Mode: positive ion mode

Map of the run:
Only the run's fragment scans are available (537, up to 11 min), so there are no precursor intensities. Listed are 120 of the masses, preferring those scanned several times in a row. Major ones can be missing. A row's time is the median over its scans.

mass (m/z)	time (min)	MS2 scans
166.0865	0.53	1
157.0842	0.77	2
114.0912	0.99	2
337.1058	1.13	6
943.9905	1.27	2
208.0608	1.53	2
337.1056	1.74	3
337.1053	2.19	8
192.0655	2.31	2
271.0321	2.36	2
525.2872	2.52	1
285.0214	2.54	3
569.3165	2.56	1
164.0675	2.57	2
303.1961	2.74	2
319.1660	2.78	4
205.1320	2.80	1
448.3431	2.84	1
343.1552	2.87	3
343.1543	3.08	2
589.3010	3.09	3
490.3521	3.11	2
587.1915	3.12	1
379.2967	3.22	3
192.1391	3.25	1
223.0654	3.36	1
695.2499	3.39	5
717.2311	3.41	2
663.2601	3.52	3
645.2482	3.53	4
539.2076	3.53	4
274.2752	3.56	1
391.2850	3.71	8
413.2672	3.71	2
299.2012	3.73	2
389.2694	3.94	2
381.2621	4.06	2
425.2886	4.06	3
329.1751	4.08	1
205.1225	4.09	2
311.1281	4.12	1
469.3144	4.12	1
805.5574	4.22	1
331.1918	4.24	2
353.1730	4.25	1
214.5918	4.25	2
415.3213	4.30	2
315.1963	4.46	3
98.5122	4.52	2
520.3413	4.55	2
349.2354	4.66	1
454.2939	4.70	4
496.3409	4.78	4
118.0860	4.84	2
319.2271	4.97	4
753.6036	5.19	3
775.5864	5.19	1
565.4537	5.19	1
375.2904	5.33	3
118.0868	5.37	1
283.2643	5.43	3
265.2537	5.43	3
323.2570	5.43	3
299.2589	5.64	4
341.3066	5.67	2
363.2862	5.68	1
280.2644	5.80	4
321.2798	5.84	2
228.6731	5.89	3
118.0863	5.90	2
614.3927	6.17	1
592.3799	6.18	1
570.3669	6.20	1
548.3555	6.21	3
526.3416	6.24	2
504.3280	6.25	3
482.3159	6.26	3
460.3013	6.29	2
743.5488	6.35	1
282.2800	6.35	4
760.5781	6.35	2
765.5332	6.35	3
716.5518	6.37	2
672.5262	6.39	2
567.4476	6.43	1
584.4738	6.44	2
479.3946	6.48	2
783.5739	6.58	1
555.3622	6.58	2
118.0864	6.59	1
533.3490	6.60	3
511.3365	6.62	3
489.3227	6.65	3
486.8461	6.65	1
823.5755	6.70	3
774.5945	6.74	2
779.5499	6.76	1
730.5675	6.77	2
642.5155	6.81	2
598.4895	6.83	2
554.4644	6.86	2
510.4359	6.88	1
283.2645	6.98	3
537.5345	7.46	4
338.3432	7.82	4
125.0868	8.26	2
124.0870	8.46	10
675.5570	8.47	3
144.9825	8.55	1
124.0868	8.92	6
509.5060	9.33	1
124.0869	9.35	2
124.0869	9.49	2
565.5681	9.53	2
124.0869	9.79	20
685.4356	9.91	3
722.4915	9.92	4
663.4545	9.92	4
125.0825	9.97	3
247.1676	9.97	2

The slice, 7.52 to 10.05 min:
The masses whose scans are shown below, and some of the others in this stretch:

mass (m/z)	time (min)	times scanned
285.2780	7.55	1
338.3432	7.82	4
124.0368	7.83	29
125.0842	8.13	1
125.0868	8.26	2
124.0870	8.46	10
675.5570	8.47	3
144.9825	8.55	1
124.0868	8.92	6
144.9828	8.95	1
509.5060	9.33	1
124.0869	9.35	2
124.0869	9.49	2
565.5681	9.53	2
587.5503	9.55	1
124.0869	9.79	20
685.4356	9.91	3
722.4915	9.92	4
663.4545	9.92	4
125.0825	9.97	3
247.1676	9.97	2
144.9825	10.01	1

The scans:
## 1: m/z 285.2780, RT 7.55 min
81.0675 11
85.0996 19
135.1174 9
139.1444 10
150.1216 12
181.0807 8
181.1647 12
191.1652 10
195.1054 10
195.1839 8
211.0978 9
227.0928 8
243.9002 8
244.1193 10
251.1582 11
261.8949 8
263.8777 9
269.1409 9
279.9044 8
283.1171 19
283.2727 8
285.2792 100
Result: Tentative composition C18H37O2+. This scan alone may not settle the call.

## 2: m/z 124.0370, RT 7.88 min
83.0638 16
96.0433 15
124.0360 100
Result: Tentative composition C4H7NNaO2+. This scan alone may not settle the call.

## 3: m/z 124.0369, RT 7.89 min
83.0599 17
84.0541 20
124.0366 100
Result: Tentative composition C4H7NNaO2+. This scan alone may not settle the call.

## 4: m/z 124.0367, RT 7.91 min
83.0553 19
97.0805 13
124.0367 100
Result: Tentative composition C4H7NNaO2+. This scan alone may not settle the call.

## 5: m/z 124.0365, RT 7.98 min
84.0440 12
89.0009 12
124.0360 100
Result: Tentative composition C4H7NNaO2+. This scan alone may not settle the call.

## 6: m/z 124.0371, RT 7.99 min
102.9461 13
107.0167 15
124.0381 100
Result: Tentative composition C4H7NNaO2+. This scan alone may not settle the call.

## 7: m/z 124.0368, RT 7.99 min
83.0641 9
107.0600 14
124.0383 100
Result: Tentative composition C4H7NNaO2+. This scan alone may not settle the call.

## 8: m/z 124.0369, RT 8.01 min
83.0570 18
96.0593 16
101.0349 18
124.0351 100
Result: Tentative composition C4H7NNaO2+. This scan alone may not settle the call.

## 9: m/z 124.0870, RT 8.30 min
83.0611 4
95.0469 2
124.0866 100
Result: Ion formula C6H10N3+; adduct and structure open. This scan alone may not settle the call.
Annotated peaks:
m/z 83.0611 C4H7N2+
m/z 95.0469 C4H5N3+•
m/z 124.0866 C6H10N3+ precursor

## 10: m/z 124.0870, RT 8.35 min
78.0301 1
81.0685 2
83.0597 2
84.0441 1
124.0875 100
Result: Ion formula C6H10N3+; adduct and structure open. This scan alone may not settle the call.

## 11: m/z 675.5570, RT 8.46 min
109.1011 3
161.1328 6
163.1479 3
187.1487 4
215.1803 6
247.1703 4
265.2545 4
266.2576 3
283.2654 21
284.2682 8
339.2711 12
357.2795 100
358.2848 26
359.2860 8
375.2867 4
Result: Likely formula C42H74O6 ([M+H]+, ion C42H75O6+).
Annotated peaks:
m/z 161.1328 C12H17+
m/z 187.1487 C14H19+
m/z 215.1803 C16H23+
m/z 247.1703 C16H23O2+
m/z 357.2795 C24H37O2+
m/z 375.2867 C24H39O3+
Ranked candidates for C42H74O6 [M+H]+:
CCCCCCC(O)CCCCCCCCCCC(=O)OC1CCC2(C)C(CCC3C2CC(O)C2(C)C(C(C)CCC(=O)O)CCC32)C1 (in silico): 0.08
CCCCCCC(O)CCCCCCCCCCC(=O)OC1CCC2(C)C(C1)CC(O)C1C2CCC2(C)C(C(C)CCC(=O)O)CCC12 (in silico): 0.06
none of these: 0.86

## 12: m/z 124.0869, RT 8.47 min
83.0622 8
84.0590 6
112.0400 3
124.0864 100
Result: Ion formula C6H10N3+; adduct and structure open.

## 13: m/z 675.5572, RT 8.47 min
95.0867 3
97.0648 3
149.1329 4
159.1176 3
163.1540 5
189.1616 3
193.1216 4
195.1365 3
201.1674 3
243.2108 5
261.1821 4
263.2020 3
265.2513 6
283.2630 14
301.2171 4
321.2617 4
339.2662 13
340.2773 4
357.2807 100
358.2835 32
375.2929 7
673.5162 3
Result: Likely formula C42H74O6 ([M+H]+, ion C42H75O6+).
Annotated peaks:
m/z 193.1216 C12H17O2+
m/z 243.2108 C18H27+
m/z 265.2513 C18H33O+
m/z 283.2630 C18H35O2+
m/z 339.2662 C24H35O+
m/z 357.2807 C24H37O2+
Ranked candidates for C42H74O6 [M+H]+:
CCCCCCC(O)CCCCCCCCCCC(=O)OC1CCC2(C)C(CCC3C2CC(O)C2(C)C(C(C)CCC(=O)O)CCC32)C1 (in silico): 0.08
CCCCCCC(O)CCCCCCCCCCC(=O)OC1CCC2(C)C(C1)CC(O)C1C2CCC2(C)C(C(C)CCC(=O)O)CCC12 (in silico): 0.06
none of these: 0.86

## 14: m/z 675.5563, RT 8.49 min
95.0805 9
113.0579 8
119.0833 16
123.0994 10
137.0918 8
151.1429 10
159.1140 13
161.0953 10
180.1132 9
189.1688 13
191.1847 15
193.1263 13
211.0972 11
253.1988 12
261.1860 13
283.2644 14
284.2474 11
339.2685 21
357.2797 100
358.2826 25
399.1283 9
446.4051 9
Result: Likely formula C42H74O6 ([M+H]+, ion C42H75O6+). This scan alone may not settle the call.
Annotated peaks:
m/z 161.0953 C11H13O+
m/z 211.0972 C11H15O4+
m/z 261.1860 C17H25O2+
m/z 283.2644 C18H35O2+
m/z 339.2685 C24H35O+
m/z 357.2797 C24H37O2+
Ranked candidates for C42H74O6 [M+H]+:
CCCCCCC(O)CCCCCCCCCCC(=O)OC1CCC2(C)C(CCC3C2CC(O)C2(C)C(C(C)CCC(=O)O)CCC32)C1 (in silico): 0.07
CCCCCCC(O)CCCCCCCCCCC(=O)OC1CCC2(C)C(C1)CC(O)C1C2CCC2(C)C(C(C)CCC(=O)O)CCC12 (in silico): 0.05
none of these: 0.88

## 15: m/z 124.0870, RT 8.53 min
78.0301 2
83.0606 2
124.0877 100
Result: Ion formula C6H10N3+; adduct and structure open. This scan alone may not settle the call.
Annotated peaks:
m/z 83.0606 C4H7N2+
m/z 124.0877 C6H10N3+ precursor

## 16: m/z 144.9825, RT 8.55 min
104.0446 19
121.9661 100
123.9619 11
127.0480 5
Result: Tentative composition C5H2N2NaS+. Much of the strong signal is not assigned to this ion.

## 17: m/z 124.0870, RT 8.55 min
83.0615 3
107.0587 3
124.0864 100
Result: Tentative composition C6H10N3+. This scan alone may not settle the call.

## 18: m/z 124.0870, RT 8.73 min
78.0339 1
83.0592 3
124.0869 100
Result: Tentative composition C6H10N3+. This scan alone may not settle the call.
Annotated peaks:
m/z 78.0339 C5H4N+
m/z 83.0592 C4H7N2+
m/z 124.0869 C6H10N3+ precursor

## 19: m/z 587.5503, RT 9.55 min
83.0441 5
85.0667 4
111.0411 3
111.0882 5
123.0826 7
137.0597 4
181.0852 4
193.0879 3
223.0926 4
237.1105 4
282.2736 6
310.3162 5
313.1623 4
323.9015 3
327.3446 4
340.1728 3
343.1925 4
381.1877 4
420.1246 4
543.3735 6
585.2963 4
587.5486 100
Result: Ion formula C36H72N2NaO2+; adduct and structure open. Another ion of the same compound would help confirm this.

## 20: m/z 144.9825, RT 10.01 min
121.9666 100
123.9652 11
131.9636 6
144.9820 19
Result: Reads as inorganic or metal-containing ion.

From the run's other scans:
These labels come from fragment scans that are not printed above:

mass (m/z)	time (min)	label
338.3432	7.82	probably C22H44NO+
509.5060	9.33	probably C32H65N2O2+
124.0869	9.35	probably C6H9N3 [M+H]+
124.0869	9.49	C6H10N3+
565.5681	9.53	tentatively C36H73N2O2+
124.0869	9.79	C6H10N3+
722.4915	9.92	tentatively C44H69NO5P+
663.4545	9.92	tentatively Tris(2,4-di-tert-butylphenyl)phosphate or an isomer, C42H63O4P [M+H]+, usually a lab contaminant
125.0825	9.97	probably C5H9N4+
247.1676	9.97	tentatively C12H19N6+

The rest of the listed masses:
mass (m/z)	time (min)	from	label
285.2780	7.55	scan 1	tentatively C18H37O2+
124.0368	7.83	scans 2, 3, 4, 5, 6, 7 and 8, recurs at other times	tentatively C4H7NNaO2+ (perhaps background, or a peak's tail)
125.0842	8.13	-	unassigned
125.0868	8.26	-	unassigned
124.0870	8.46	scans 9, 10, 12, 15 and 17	probably C6H10N3+
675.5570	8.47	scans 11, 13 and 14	probably C42H74O6 [M+H]+
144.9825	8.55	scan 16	tentatively C5H2N2NaS+ (the spectrum may be mixed)
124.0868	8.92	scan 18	tentatively C6H10N3+
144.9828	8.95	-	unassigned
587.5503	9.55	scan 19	probably C36H72N2NaO2+
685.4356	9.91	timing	probably [M+Na]+ of the molecule that gives 663.4545 (tentatively Tris(2,4-di-tert-butylphenyl)phosphate or an isomer), usually a lab contaminant
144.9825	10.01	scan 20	probably an inorganic or metal-containing ion

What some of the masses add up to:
- At 9.92 min, 2 masses probably come from one molecule, tentatively Tris(2,4-di-tert-butylphenyl)phosphate or an isomer (C42H63O4P), usually a lab contaminant: 663.4545 [M+H]+ and 685.4356 [M+Na]+.